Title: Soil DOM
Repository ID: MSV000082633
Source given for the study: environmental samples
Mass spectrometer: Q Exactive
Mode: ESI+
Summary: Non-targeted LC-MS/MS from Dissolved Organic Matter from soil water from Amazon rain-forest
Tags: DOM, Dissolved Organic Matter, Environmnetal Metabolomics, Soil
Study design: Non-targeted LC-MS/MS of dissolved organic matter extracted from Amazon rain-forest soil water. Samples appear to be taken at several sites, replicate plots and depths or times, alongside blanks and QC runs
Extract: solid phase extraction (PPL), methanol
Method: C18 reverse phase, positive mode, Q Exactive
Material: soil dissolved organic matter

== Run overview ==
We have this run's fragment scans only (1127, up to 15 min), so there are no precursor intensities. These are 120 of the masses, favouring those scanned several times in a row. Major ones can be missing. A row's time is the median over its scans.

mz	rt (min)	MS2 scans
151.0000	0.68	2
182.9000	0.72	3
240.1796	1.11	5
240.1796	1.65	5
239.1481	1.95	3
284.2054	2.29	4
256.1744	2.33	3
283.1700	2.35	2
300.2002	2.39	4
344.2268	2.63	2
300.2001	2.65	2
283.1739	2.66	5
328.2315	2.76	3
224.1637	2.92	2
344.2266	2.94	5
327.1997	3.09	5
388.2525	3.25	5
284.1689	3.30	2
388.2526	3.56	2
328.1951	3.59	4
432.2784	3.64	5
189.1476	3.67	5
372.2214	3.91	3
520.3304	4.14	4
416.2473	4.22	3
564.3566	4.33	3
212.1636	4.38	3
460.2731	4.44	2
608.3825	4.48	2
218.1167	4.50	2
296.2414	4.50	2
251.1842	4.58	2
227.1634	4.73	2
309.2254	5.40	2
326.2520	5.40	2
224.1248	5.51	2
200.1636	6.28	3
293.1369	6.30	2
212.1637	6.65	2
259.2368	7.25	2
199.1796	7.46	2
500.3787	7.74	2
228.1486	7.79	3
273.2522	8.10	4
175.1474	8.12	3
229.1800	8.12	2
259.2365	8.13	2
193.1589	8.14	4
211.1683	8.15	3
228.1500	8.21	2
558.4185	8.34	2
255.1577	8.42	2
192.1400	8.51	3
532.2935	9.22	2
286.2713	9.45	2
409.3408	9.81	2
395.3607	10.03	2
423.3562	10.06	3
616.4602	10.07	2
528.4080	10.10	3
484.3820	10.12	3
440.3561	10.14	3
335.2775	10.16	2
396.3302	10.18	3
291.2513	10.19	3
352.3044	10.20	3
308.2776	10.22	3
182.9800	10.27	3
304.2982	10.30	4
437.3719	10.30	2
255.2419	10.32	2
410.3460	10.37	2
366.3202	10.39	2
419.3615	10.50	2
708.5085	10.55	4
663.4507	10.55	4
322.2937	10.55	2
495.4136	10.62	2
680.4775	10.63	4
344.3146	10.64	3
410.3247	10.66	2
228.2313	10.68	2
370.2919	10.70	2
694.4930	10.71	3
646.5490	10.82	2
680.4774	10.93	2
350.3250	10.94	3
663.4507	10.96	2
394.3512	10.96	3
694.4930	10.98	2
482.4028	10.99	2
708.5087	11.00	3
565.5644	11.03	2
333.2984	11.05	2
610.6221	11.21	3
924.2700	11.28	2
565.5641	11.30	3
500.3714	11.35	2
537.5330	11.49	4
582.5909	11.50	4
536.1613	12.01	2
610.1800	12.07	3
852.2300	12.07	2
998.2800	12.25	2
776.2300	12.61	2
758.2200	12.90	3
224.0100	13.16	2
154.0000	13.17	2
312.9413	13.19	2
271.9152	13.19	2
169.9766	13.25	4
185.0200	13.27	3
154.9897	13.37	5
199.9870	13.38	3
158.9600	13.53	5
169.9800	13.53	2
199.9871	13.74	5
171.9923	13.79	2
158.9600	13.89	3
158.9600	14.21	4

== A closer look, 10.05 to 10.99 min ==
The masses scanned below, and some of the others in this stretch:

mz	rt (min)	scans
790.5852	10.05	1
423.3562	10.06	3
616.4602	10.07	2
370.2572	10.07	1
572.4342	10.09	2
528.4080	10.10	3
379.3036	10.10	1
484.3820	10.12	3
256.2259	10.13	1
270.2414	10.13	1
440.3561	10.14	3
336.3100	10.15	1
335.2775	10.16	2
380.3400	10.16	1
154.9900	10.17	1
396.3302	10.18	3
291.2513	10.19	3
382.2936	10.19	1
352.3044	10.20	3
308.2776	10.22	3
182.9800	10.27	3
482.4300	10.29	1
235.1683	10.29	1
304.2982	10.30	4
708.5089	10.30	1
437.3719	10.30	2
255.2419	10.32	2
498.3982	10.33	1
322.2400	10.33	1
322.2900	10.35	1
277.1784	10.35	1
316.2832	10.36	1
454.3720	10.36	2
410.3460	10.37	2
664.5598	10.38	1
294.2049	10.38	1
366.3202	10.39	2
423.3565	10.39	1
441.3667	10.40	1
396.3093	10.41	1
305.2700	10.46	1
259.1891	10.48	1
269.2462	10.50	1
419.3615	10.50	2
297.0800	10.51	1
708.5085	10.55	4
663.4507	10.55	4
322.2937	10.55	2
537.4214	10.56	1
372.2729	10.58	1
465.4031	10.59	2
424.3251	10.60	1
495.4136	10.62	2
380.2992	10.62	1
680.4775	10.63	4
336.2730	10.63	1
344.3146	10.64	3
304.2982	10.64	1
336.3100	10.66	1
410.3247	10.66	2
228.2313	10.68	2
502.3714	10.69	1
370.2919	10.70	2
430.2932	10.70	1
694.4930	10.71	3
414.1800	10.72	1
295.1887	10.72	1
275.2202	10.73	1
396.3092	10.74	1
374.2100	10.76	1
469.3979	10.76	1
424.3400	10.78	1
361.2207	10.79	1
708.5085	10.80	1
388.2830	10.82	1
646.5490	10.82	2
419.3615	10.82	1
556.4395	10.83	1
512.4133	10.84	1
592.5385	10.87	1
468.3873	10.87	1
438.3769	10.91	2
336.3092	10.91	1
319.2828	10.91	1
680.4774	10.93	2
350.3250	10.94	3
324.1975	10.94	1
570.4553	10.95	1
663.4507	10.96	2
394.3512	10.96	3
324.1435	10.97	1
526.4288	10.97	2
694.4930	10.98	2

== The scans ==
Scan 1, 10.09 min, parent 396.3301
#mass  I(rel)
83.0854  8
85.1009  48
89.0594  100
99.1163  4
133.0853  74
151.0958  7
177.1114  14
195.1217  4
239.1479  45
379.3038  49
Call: [M+NH4]+ of C20H42O6; a weak lead is 2-[2-[2-[2-(2-decoxyethoxy)ethoxy]ethoxy]ethoxy]ethanol, CCCCCCCCCCOCCOCCOCCOCCOCCO or something close to it. Likely class: Organooxygen compounds.
Peak assignments: 379.3038: C20H43O6+ loss of NH3; 239.1479: C10H23O6+; 195.1217: C8H19O5+; 177.1114: C8H17O4+; 151.0958: C6H15O4+; 133.0853: C6H13O3+; 89.0594: C4H9O2+; 85.1009: C6H13+; 83.0854: C6H11+

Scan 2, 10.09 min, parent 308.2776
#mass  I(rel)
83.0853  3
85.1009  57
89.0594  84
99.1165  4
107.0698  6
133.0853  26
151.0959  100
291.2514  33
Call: [M+NH4]+ of C16H34O4; a weak lead is 2-[2-(2-decoxyethoxy)ethoxy]ethanol, CCCCCCCCCCOCCOCCOCCO or something close to it. Likely class: Organooxygen compounds.
Peak assignments: 291.2514: C16H35O4+ loss of NH3; 151.0959: C6H15O4+; 107.0698: C4H11O3+; 85.1009: C6H13+

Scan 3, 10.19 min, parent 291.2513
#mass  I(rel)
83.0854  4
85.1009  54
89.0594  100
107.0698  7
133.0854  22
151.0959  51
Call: Appears at about the same time as scan 2, and together they fit one molecule, C16H34O4, as [M+NH4]+ there and [M+H]+ here. The ion is then C16H35O4+.
Peak assignments: 151.0959: C6H15O4+; 107.0698: C4H11O3+; 85.1009: C6H13+

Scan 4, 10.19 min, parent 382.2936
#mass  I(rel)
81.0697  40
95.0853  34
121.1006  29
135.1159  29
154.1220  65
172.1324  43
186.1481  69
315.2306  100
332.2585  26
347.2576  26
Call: Ion formula C22H40NO4+; adduct and structure open.
Peak assignments: 347.2576: C22H35O3+ loss of H2O + NH3; 315.2306: C21H31O2+; 186.1481: C10H20NO2+; 172.1324: C9H18NO2+; 154.1220: C9H16NO+; 135.1159: C10H15+; 121.1006: C9H13+; 95.0853: C7H11+; 81.0697: C6H9+

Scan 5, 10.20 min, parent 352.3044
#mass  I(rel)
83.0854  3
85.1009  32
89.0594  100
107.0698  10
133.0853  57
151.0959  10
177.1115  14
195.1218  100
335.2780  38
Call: Ion C18H42NO5+, likely [M+NH4]+ of C18H38O5; structure open. Likely class: Organooxygen compounds.
Peak assignments: 335.2780: C18H39O5+ loss of NH3; 195.1218: C8H19O5+; 151.0959: C6H15O4+; 107.0698: C4H11O3+; 85.1009: C6H13+
Ranked candidates for C18H38O5 [M+NH4]+: 2-[2-[2-(2-decoxyethoxy)ethoxy]ethoxy]ethanol, CCCCCCCCCCOCCOCCOCCOCCO (0.37); 2-[2-[2-[2-(8-methylnonoxy)ethoxy]ethoxy]ethoxy]ethanol, CC(C)CCCCCCCOCCOCCOCCOCCO (0.05); other (0.58)

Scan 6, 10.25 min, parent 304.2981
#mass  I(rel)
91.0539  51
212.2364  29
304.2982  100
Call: Ion formula C21H38N+; adduct and structure open. Likely class: Benzene and substituted derivatives.
Peak assignments: 304.2982: C21H38N+ precursor; 212.2364: C14H30N+ loss of C7H8; 91.0539: C7H7+

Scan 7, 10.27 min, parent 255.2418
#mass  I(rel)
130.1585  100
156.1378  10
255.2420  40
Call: Ion C15H31N2O+, likely [M+H]+ of C15H30N2O; structure open. Likely class: Organic carbonic acids and derivatives.
Peak assignments: 255.2420: C15H31N2O+ precursor; 156.1378: C9H18NO+ loss of C6H13N; 130.1585: C8H20N+
Ranked candidates for C15H30N2O [M+H]+: 1,1-dibutyl-3-cyclohexylurea, CCCCN(CCCC)C(=O)NC1CCCCC1 (0.25); 3-cyclohexyl-1,1-bis(2-methylpropyl)urea, CC(C)CN(CC(C)C)C(=O)NC1CCCCC1 (0.17); other (0.58)

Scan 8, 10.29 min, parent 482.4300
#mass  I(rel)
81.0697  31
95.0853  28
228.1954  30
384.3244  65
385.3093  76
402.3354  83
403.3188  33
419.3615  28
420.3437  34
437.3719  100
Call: Precursor loses C2H7N to 437.3719. Low-mass fragments fit 95.0853 C7H11+, 81.0697 C6H9+. No formula scored well. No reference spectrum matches.

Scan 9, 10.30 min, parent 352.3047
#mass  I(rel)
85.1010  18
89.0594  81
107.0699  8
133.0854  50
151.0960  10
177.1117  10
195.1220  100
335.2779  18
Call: Ion C18H42NO5+, likely [M+NH4]+ of C18H38O5; structure open. Likely class: Organooxygen compounds.
Peak assignments: 335.2779: C18H39O5+ loss of NH3; 195.1220: C8H19O5+; 151.0960: C6H15O4+; 107.0699: C4H11O3+; 85.1010: C6H13+
Ranked candidates for C18H38O5 [M+NH4]+: 2-[2-[2-(2-decoxyethoxy)ethoxy]ethoxy]ethanol, CCCCCCCCCCOCCOCCOCCOCCO (0.37); 2-[2-[2-[2-(8-methylnonoxy)ethoxy]ethoxy]ethoxy]ethanol, CC(C)CCCCCCCOCCOCCOCCOCCO (0.05); other (0.58)

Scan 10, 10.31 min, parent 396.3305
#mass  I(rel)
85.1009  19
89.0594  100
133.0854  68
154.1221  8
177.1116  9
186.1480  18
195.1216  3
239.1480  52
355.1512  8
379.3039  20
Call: Ion C20H46NO6+, likely [M+NH4]+ of C20H42O6; structure open. Likely class: Organooxygen compounds.
Peak assignments: 379.3039: C20H43O6+ loss of NH3; 239.1480: C10H23O6+; 186.1480: C10H20NO2+; 177.1116: C8H17O4+; 154.1221: C9H16NO+; 133.0854: C6H13O3+; 89.0594: C4H9O2+; 85.1009: C6H13+
Ranked candidates for C20H42O6 [M+NH4]+: 2-[2-[2-[2-(2-decoxyethoxy)ethoxy]ethoxy]ethoxy]ethanol, CCCCCCCCCCOCCOCCOCCOCCOCCO (0.52); CCCCC(C)CCCCOCCOCCOCCOCCOCCO (0.06); CCCCCCC(C)CCOCCOCCOCCOCCOCCO (0.05); CC(C)CCCCCCCOCCOCCOCCOCCOCCO (0.04); CCCCCC(C)CCCOCCOCCOCCOCCOCCO (0.04); other (0.29)

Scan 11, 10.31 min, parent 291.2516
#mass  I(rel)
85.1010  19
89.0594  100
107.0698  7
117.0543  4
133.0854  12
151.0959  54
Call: This mass peaks at the same time as that of scan 2, and together they fit one molecule, C16H34O4, as [M+NH4]+ there and [M+H]+ here. So this ion is probably C16H35O4+.
Peak assignments: 151.0959: C6H15O4+; 107.0698: C4H11O3+; 85.1010: C6H13+

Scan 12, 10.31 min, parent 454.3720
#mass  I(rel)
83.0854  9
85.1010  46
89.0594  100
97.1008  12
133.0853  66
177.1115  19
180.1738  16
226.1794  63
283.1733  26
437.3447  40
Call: Ion formula C23H52NO7+; adduct and structure open. Likely class: Organooxygen compounds.
Peak assignments: 437.3447: C23H49O7+ loss of NH3; 283.1733: C12H27O7+; 226.1794: C13H24NO2+; 180.1738: C12H22N+; 177.1115: C8H17O4+; 133.0853: C6H13O3+; 97.1008: C7H13+; 89.0594: C4H9O2+; 85.1010: C6H13+; 83.0854: C6H11+

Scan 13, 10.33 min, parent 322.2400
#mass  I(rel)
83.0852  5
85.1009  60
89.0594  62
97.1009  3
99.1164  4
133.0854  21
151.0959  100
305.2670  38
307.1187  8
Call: Low-mass fragments fit 133.0854 C6H13O3+, 89.0594 C4H9O2+, 85.1009 C6H13+, 83.0852 C6H11+. Commonly read as 133.0854 (polyethylene glycol unit), 89.0594 (polyethylene glycol unit), though other structures fit. No formula scored well. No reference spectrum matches.

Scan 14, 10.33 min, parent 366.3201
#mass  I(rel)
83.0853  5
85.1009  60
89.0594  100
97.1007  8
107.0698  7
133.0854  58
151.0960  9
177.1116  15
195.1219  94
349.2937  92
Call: Ion C19H44NO5+, likely [M+NH4]+ of C19H40O5; structure open. Likely class: Organooxygen compounds.
Peak assignments: 349.2937: C19H41O5+ loss of NH3; 195.1219: C8H19O5+; 151.0960: C6H15O4+; 107.0698: C4H11O3+; 97.1007: C7H13+; 85.1009: C6H13+; 83.0853: C6H11+
Ranked candidates for C19H40O5 [M+NH4]+: 2-[2-[2-(2-undecoxyethoxy)ethoxy]ethoxy]ethanol, CCCCCCCCCCCOCCOCCOCCOCCO (0.49); other (0.51)

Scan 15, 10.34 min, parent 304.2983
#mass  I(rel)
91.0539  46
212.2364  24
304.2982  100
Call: [M]+ of C21H38N: Benzododecinium, CCCCCCCCCCCC[N+](C)(C)Cc1ccccc1, or an isomer much like it. Likely class: Benzene and substituted derivatives.
Peak assignments: 304.2982: C21H38N+ precursor; 212.2364: C14H30N+ loss of C7H8; 91.0539: C7H7+

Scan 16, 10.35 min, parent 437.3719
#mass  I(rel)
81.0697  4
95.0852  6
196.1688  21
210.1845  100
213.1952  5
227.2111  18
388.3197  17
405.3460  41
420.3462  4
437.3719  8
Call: Ion formula C26H49N2O3+; adduct and structure open.
Peak assignments: 437.3719: C26H49N2O3+ precursor; 420.3462: C26H46NO3+ loss of NH3; 405.3460: C25H45N2O2+ loss of CH4O; 388.3197: C25H42NO2+; 227.2111: C13H27N2O+; 213.1952: C12H25N2O+; 210.1845: C13H24NO+; 196.1688: C12H22NO+; 95.0852: C7H11+; 81.0697: C6H9+

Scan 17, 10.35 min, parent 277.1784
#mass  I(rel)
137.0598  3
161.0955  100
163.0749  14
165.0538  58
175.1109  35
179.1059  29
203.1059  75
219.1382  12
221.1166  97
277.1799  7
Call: Ion formula C17H25O3+; adduct and structure open.
Peak assignments: 277.1799: C17H25O3+ precursor; 221.1166: C13H17O3+ loss of C4H8; 203.1059: C13H15O2+ loss of C4H10O; 179.1059: C11H15O2+ loss of C6H10O; 175.1109: C12H15O+; 165.0538: C9H9O3+; 163.0749: C10H11O2+; 161.0955: C11H13O+

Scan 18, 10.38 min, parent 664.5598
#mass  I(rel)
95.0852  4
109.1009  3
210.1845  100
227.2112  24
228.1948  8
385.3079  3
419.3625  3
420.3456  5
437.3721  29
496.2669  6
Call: Best ion formula, uncertain: C39H74N3O5+.
Peak assignments: 437.3721: C26H49N2O3+; 420.3456: C26H46NO3+; 228.1948: C13H26NO2+; 227.2112: C13H27N2O+; 210.1845: C13H24NO+

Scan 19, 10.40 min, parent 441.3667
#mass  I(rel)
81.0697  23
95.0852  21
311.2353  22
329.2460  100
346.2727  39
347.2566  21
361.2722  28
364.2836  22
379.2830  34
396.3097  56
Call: Precursor loses C2H7N to 396.3097. Low-mass fragments fit 95.0852 C7H11+, 81.0697 C6H9+. Ranked ion formulas (unconfirmed): C25H49N2O4+, score 0.23. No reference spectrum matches.

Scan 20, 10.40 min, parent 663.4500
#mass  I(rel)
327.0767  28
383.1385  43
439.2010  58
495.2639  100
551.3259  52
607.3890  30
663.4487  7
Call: [M+H]+ of Tris(2,4-di-tert-butylphenyl)phosphate (C42H63O4P); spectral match. CC(C)(C)c1ccc(OP(=O)(Oc2ccc(C(C)(C)C)cc2C(C)(C)C)Oc2ccc(C(C)(C)C)cc2C(C)(C)C)c(C(C)(C)C)c1. Class: Organic acids and derivatives > Organic phosphoric acids and derivatives.
Peak assignments: 663.4487: C42H64O4P+ precursor; 607.3890: C38H56O4P+ loss of C4H8; 551.3259: C34H48O4P+; 495.2639: C30H40O4P+; 439.2010: C26H32O4P+; 383.1385: C22H24O4P+

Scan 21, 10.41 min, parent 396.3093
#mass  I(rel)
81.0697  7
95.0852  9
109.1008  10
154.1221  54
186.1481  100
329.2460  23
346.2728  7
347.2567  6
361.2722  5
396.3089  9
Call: Ion formula C23H42NO4+; adduct and structure open.
Peak assignments: 396.3089: C23H42NO4+ precursor; 361.2722: C23H37O3+ loss of H2O + NH3; 347.2567: C22H35O3+; 346.2728: C22H36NO2+; 329.2460: C22H33O2+; 186.1481: C10H20NO2+; 154.1221: C9H16NO+; 109.1008: C8H13+; 95.0852: C7H11+; 81.0697: C6H9+

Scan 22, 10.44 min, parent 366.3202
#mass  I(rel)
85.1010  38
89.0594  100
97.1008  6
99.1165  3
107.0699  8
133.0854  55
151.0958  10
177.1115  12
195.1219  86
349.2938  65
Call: Ion C19H44NO5+, likely [M+NH4]+ of C19H40O5; structure open. Likely class: Organooxygen compounds.
Peak assignments: 349.2938: C19H41O5+ loss of NH3; 195.1219: C8H19O5+; 151.0958: C6H15O4+; 107.0699: C4H11O3+; 97.1008: C7H13+; 85.1010: C6H13+
Ranked candidates for C19H40O5 [M+NH4]+: 2-[2-[2-(2-undecoxyethoxy)ethoxy]ethoxy]ethanol, CCCCCCCCCCCOCCOCCOCCOCCO (0.49); other (0.51)

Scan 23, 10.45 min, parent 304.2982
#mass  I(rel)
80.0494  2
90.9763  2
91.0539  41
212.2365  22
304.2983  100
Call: [M]+ of C21H38N: Benzododecinium, CCCCCCCCCCCC[N+](C)(C)Cc1ccccc1, or an isomer much like it. Likely class: Benzene and substituted derivatives.
Peak assignments: 304.2983: C21H38N+ precursor; 212.2365: C14H30N+ loss of C7H8; 91.0539: C7H7+; 80.0494: C5H6N+

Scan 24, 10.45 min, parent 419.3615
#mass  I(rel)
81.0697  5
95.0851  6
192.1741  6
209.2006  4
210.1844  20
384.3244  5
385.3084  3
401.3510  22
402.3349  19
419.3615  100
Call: Ion formula C26H47N2O2+; adduct and structure open.
Peak assignments: 419.3615: C26H47N2O2+ precursor; 402.3349: C26H44NO2+ loss of NH3; 401.3510: C26H45N2O+ loss of H2O; 384.3244: C26H42NO+ loss of H2O + NH3; 210.1844: C13H24NO+; 209.2006: C13H25N2+; 192.1741: C13H22N+; 95.0851: C7H11+; 81.0697: C6H9+

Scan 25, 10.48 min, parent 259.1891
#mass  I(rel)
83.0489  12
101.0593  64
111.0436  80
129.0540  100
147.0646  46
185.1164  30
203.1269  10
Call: dibutyladipate, C14H26O4, [M+H]+, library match (level 2). SMILES CCCCOC(=O)CCCCC(=O)OCCCC. (Lipids and lipid-like molecules > Fatty Acyls).
Peak assignments: 203.1269: C10H19O4+ from *OC(=O)CCCCC(=O)OCCCC; 185.1164: C10H17O3+ from *C(=O)CCCCC(=O)OCCCC; 147.0646: C6H11O4+; 129.0540: C6H9O3+; 111.0436: C6H7O2+; 101.0593: C5H9O2+ from *C(=O)OCCCC; 83.0489: C5H7O+

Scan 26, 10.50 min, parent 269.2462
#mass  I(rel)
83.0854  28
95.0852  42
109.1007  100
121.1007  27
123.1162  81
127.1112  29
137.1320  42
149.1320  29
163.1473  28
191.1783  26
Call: Ion C17H33O2+, likely [M+H]+ of C17H32O2; structure open.
Peak assignments: 191.1783: C14H23+; 137.1320: C10H17+; 127.1112: C8H15O+; 123.1162: C9H15+; 121.1007: C9H13+; 109.1007: C8H13+; 95.0852: C7H11+; 83.0854: C6H11+

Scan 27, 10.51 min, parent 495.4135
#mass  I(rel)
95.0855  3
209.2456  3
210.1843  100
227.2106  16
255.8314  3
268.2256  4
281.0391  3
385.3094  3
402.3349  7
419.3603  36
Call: Best ion formula, uncertain: C29H55N2O4+.
Peak assignments: 419.3603: C26H47N2O2+ loss of C3H8O2; 402.3349: C26H44NO2+; 268.2256: C16H30NO2+; 227.2106: C13H27N2O+; 210.1843: C13H24NO+
Ranked candidates for C29H54N2O4 [M+H]+: CC(C)OC1CCC2(CC1)CN(CCOCC(C)OCCN1CCC3(CC1)CC(OC(C)C)C3)C2 (0.13); other (0.87)

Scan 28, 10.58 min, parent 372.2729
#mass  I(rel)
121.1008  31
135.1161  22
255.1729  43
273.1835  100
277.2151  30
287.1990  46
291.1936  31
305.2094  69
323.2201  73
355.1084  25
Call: Ion C20H38NO5+, likely [M+NH4]+ of C20H34O5; structure open.
Peak assignments: 323.2201: C19H31O4+; 305.2094: C19H29O3+; 291.1936: C18H27O3+; 287.1990: C19H27O2+; 277.2151: C18H29O2+; 273.1835: C18H25O2+; 255.1729: C18H23O+; 135.1161: C10H15+; 121.1008: C9H13+

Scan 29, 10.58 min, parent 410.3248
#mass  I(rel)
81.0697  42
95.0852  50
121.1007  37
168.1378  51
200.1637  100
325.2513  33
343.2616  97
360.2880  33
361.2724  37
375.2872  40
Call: Ion formula C24H44NO4+; adduct and structure open.
Peak assignments: 375.2872: C24H39O3+ loss of H2O + NH3; 361.2724: C23H37O3+; 360.2880: C23H38NO2+; 343.2616: C23H35O2+; 325.2513: C23H33O+; 200.1637: C11H22NO2+; 168.1378: C10H18NO+; 121.1007: C9H13+; 95.0852: C7H11+; 81.0697: C6H9+

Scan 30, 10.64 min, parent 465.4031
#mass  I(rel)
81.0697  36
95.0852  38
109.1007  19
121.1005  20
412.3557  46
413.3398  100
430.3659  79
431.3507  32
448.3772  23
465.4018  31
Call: Ion formula C28H53N2O3+; adduct and structure open.
Peak assignments: 465.4018: C28H53N2O3+ precursor; 448.3772: C28H50NO3+ loss of NH3; 430.3659: C28H48NO2+ loss of H2O + NH3; 412.3557: C28H46NO+ loss of 2 H2O + NH3; 121.1005: C9H13+; 109.1007: C8H13+; 95.0852: C7H11+; 81.0697: C6H9+

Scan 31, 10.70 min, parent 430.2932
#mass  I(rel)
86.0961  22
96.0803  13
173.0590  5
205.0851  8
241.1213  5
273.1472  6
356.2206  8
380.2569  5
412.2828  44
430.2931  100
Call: Ion formula C26H40NO4+; adduct and structure open.
Peak assignments: 430.2931: C26H40NO4+ precursor; 412.2828: C26H38NO3+ loss of H2O; 380.2569: C25H34NO2+; 356.2206: C22H30NO3+ loss of C4H10O; 273.1472: C17H21O3+; 241.1213: C16H17O2+; 205.0851: C12H13O3+; 173.0590: C11H9O2+; 96.0803: C6H10N+; 86.0961: C5H12N+

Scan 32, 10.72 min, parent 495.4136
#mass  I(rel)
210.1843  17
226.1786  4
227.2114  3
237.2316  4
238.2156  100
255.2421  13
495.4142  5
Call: Best ion formula, uncertain: C29H55N2O4+.
Peak assignments: 495.4142: C29H55N2O4+ precursor; 255.2421: C15H31N2O+; 238.2156: C15H28NO+; 210.1843: C13H24NO+

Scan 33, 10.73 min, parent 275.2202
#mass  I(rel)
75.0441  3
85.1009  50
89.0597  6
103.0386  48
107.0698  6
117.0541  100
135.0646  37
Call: Ion C15H31O4+, likely [M+H]+ of C15H30O4; structure open.
Peak assignments: 135.0646: C5H11O4+; 117.0541: C5H9O3+; 107.0698: C4H11O3+; 103.0386: C4H7O3+; 85.1009: C6H13+

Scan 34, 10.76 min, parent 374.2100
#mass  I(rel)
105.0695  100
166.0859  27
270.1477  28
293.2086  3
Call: Ion C25H28NO2+, likely [M+H]+ of C25H27NO2; structure open.
Peak assignments: 270.1477: C17H20NO2+; 166.0859: C9H12NO2+; 105.0695: C8H9+

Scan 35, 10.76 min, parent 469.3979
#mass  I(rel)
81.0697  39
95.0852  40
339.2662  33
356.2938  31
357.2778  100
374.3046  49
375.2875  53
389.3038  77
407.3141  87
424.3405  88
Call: Precursor loses C2H7N to 424.3405. Low-mass fragments fit 95.0852 C7H11+, 81.0697 C6H9+. Ranked ion formulas (unconfirmed): C27H53N2O4+, score 0.24. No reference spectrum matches.

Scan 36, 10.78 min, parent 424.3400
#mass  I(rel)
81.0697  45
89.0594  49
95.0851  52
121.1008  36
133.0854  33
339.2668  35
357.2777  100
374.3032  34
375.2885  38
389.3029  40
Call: Ion formula C25H46NO4+; adduct and structure open.
Peak assignments: 389.3029: C25H41O3+ loss of H2O + NH3; 375.2885: C24H39O3+; 374.3032: C24H40NO2+; 357.2777: C24H37O2+; 339.2668: C24H35O+; 121.1008: C9H13+; 95.0851: C7H11+; 81.0697: C6H9+

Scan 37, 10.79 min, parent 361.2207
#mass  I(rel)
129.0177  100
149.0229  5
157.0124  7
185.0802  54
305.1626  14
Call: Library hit: Tributyl citrate; C18H32O7; [M+H]+; CCCCOC(=O)CC(O)(CC(=O)OCCCC)C(=O)OCCCC. Belongs to Carboxylic acids and derivatives.
Peak assignments: 185.0802: C9H13O4+; 157.0124: C6H5O5+; 129.0177: C5H5O4+

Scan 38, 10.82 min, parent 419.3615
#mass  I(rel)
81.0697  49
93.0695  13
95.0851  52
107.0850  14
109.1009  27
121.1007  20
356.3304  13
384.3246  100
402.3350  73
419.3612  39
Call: Ion formula C26H47N2O2+; adduct and structure open.
Peak assignments: 419.3612: C26H47N2O2+ precursor; 402.3350: C26H44NO2+ loss of NH3; 384.3246: C26H42NO+ loss of H2O + NH3; 356.3304: C25H42N+ loss of CH5NO2; 121.1007: C9H13+; 109.1009: C8H13+; 107.0850: C8H11+; 95.0851: C7H11+; 93.0695: C7H9+; 81.0697: C6H9+

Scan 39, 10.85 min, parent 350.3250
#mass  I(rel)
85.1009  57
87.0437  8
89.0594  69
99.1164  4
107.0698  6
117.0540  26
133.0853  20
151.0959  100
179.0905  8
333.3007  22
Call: Ion C19H44NO4+, likely [M+NH4]+ of C19H40O4; structure open. Likely class: Organooxygen compounds.
Peak assignments: 151.0959: C6H15O4+; 117.0540: C5H9O3+; 107.0698: C4H11O3+; 99.1164: C7H15+; 87.0437: C4H7O2+; 85.1009: C6H13+
Ranked candidates for C19H40O4 [M+NH4]+: 2-[2-(2-tridecoxyethoxy)ethoxy]ethanol, CCCCCCCCCCCCCOCCOCCOCCO (0.46); 2-[2-[2-(11-methyldodecoxy)ethoxy]ethoxy]ethanol, CC(C)CCCCCCCCCCOCCOCCOCCO (0.05); CCCCCCCCCCCCOCCCOCCOCCO (in silico) (0.03); other (0.46)

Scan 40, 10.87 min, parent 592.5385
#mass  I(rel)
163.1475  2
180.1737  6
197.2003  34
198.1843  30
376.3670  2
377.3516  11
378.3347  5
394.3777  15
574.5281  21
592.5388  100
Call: Best ion formula, uncertain: C36H70N3O3+.
Peak assignments: 592.5388: C36H70N3O3+ precursor; 574.5281: C36H68N3O2+ loss of H2O; 394.3777: C24H48N3O+; 378.3347: C24H44NO2+; 377.3516: C24H45N2O+; 376.3670: C24H46N3+; 198.1843: C12H24NO+; 197.2003: C12H25N2+; 180.1737: C12H22N+; 163.1475: C12H19+
Ranked candidates for C36H69N3O3 [M+H]+: 1,14,27-triazacyclononatriacontane-2,15,28-trione, O=C1CCCCCCCCCCCNC(=O)CCCCCCCCCCCNC(=O)CCCCCCCCCCCN1 (0.53); other (0.47)

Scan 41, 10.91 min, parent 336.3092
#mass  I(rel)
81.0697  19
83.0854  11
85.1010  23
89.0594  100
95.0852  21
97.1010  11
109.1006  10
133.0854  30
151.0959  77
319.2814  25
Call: [M+NH4]+ of C18H38O4; a weak lead is Triethylene Glycol Monododecyl Ether, CCCCCCCCCCCCOCCOCCOCCO or something close to it. Likely class: Organooxygen compounds.
Peak assignments: 151.0959: C6H15O4+; 109.1006: C8H13+; 97.1010: C7H13+; 95.0852: C7H11+; 85.1010: C6H13+; 83.0854: C6H11+; 81.0697: C6H9+

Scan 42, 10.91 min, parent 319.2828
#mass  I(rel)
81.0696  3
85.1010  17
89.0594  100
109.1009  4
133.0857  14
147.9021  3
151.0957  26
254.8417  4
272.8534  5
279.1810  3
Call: Elutes with scan 41, and the two masses fit one molecule, C18H38O4, as [M+NH4]+ there and [M+H]+ here. That would make the ion C18H39O4+.
Peak assignments: 151.0957: C6H15O4+; 109.1009: C8H13+; 85.1010: C6H13+

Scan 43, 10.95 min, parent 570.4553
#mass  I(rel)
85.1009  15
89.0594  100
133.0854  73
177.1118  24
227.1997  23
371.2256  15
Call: Ion C29H64NO9+, likely [M+NH4]+ of C29H60O9; structure open. Likely class: Organooxygen compounds.
Peak assignments: 371.2256: C16H35O9+; 227.1997: C14H27O2+; 177.1118: C8H17O4+; 133.0854: C6H13O3+; 89.0594: C4H9O2+; 85.1009: C6H13+
Ranked candidates for C29H60O9 [M+NH4]+: CCCCCCCCCCCC(C)OCCOCCOCCOCCOCCOCCOCCOCCO (0.26); CCCCCCCCCCCCCOCCOCCOCCOCCOCCOCCOCCOCCO (0.14); CCCCCCCCCCC(CC)OCCOCCOCCOCCOCCOCCOCCOCCO (in silico) (0.04); CCCCCCC(CCCCCC)OCCOCCOCCOCCOCCOCCOCCOCCO (in silico) (0.03); other (0.53)

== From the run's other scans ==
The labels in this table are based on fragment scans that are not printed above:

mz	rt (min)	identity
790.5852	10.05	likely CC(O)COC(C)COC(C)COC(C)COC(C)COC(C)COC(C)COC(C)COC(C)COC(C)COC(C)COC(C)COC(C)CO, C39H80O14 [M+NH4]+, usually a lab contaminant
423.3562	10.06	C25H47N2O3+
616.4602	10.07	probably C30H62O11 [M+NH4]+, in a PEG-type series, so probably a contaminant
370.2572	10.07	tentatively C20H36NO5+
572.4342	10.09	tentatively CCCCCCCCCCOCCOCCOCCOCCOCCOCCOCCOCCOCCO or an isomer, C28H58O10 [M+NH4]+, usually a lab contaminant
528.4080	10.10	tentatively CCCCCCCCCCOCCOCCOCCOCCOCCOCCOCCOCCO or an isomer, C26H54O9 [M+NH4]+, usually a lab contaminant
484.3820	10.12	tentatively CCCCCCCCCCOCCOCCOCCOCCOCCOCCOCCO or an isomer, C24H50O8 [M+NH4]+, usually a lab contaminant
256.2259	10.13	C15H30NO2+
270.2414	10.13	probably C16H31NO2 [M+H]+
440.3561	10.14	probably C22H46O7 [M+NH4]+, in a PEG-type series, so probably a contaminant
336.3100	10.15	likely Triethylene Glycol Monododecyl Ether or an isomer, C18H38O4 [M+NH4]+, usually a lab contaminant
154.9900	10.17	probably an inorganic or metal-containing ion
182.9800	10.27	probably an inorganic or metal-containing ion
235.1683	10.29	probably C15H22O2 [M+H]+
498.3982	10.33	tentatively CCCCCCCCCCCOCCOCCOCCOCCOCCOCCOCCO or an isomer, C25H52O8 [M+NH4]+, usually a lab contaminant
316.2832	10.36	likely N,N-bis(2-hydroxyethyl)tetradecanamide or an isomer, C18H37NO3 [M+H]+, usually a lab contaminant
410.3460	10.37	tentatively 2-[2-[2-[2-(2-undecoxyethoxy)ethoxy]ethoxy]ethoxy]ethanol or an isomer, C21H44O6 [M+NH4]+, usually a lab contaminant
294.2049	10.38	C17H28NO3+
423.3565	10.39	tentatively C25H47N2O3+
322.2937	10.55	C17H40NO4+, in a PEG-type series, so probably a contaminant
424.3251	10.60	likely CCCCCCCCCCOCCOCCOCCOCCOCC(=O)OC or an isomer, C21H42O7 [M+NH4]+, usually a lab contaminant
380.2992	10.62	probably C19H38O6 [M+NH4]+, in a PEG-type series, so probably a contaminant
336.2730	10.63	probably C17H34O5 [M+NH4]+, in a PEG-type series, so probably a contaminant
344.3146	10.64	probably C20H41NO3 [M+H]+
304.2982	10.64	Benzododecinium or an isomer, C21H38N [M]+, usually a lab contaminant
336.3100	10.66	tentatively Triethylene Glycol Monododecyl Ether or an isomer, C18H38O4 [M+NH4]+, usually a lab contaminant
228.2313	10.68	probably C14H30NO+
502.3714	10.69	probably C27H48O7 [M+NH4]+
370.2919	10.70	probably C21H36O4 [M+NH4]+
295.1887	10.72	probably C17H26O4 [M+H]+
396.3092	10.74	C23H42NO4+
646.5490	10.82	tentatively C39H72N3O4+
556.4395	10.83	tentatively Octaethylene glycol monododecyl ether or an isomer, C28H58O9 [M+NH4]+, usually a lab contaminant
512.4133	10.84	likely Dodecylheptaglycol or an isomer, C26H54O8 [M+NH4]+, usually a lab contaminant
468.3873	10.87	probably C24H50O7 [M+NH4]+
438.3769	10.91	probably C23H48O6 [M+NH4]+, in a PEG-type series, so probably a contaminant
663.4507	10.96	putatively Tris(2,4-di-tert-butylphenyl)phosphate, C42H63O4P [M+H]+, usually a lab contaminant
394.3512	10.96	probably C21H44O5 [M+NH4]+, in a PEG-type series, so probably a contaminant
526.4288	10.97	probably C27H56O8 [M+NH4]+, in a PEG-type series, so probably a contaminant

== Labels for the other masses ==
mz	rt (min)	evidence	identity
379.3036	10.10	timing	probably [M+H]+ of the molecule that gives 396.3302 (C20H42O6), usually a lab contaminant
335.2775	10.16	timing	probably [M+H]+ of the molecule that gives 352.3044 (C18H38O5), in a PEG-type series, so probably a contaminant
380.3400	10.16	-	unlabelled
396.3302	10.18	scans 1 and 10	tentatively 2-[2-[2-[2-(2-decoxyethoxy)ethoxy]ethoxy]ethoxy]ethanol or an isomer, C20H42O6 [M+NH4]+, usually a lab contaminant
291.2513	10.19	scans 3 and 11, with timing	probably [M+H]+ of the molecule that gives 308.2776 (tentatively 2-[2-(2-decoxyethoxy)ethoxy]ethanol or an isomer), usually a lab contaminant
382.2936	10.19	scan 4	C22H40NO4+
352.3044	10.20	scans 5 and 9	probably C18H38O5 [M+NH4]+, in a PEG-type series, so probably a contaminant
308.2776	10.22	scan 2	tentatively 2-[2-(2-decoxyethoxy)ethoxy]ethanol or an isomer, C16H34O4 [M+NH4]+, usually a lab contaminant
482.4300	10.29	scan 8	unlabelled
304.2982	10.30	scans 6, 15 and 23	Benzododecinium or an isomer, C21H38N [M]+, usually a lab contaminant
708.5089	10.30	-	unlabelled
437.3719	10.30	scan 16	C26H49N2O3+
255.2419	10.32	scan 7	probably C15H30N2O [M+H]+
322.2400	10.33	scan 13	unlabelled
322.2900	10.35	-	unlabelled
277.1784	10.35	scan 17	C17H25O3+
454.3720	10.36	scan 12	C23H52NO7+, in a PEG-type series, so probably a contaminant
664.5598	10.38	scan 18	tentatively C39H74N3O5+
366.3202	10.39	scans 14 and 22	probably C19H40O5 [M+NH4]+, in a PEG-type series, so probably a contaminant
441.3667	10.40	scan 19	unlabelled
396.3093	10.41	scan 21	C23H42NO4+
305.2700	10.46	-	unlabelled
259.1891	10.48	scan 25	putatively dibutyladipate, C14H26O4 [M+H]+, usually a lab contaminant
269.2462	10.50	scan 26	probably C17H32O2 [M+H]+
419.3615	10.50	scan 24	C26H47N2O2+
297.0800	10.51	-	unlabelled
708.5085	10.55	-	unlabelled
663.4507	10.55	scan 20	putatively Tris(2,4-di-tert-butylphenyl)phosphate, C42H63O4P [M+H]+, usually a lab contaminant
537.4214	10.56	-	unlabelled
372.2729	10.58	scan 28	probably C20H34O5 [M+NH4]+
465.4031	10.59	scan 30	C28H53N2O3+
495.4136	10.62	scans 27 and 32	tentatively C29H55N2O4+
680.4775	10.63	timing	probably [M+NH4]+ of the molecule that gives 663.4507 (putatively Tris(2,4-di-tert-butylphenyl)phosphate), usually a lab contaminant
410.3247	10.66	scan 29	C24H44NO4+
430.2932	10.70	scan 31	C26H40NO4+
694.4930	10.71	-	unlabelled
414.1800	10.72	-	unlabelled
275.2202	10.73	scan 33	probably C15H30O4 [M+H]+
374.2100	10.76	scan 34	probably C25H27NO2 [M+H]+
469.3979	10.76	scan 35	unlabelled
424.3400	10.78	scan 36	C25H46NO4+
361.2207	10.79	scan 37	putatively Tributyl citrate, C18H32O7 [M+H]+, usually a lab contaminant
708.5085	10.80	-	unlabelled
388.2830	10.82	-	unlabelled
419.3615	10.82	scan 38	C26H47N2O2+
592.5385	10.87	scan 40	tentatively C36H70N3O3+
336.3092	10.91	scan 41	tentatively Triethylene Glycol Monododecyl Ether or an isomer, C18H38O4 [M+NH4]+, usually a lab contaminant
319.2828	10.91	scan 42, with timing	probably [M+H]+ of the molecule that gives 336.3092 (tentatively Triethylene Glycol Monododecyl Ether or an isomer), usually a lab contaminant
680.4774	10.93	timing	probably [M+NH4]+ of the molecule that gives 663.4507 (putatively Tris(2,4-di-tert-butylphenyl)phosphate), usually a lab contaminant
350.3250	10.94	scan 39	probably C19H40O4 [M+NH4]+, in a PEG-type series, so probably a contaminant
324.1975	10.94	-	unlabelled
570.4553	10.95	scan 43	probably C29H60O9 [M+NH4]+, in a PEG-type series, so probably a contaminant
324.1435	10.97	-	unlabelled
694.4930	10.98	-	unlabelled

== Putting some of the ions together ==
- At 10.18 min, 2 masses probably come from one molecule, tentatively 2-[2-[2-[2-(2-decoxyethoxy)ethoxy]ethoxy]ethoxy]ethanol or an isomer (C20H42O6), usually a lab contaminant: 396.3302 [M+NH4]+ and 379.3036 [M+H]+.
- At 10.20 min, 2 masses probably come from one molecule, C18H38O5, in a PEG-type series, so probably a contaminant: 352.3044 [M+NH4]+ and 335.2775 [M+H]+.
- At 10.22 min, 2 masses probably come from one molecule, tentatively 2-[2-(2-decoxyethoxy)ethoxy]ethanol or an isomer (C16H34O4), usually a lab contaminant: 308.2776 [M+NH4]+ and 291.2513 [M+H]+.
- At 10.55 min, 2 masses probably come from one molecule, putatively Tris(2,4-di-tert-butylphenyl)phosphate (C42H63O4P), usually a lab contaminant: 663.4507 [M+H]+ and 680.4775 [M+NH4]+.
- At 10.91 min, 2 masses probably come from one molecule, tentatively Triethylene Glycol Monododecyl Ether or an isomer (C18H38O4), usually a lab contaminant: 336.3092 [M+NH4]+ and 319.2828 [M+H]+.
- At 10.96 min, 2 masses probably come from one molecule, putatively Tris(2,4-di-tert-butylphenyl)phosphate (C42H63O4P), usually a lab contaminant: 663.4507 [M+H]+ and 680.4774 [M+NH4]+.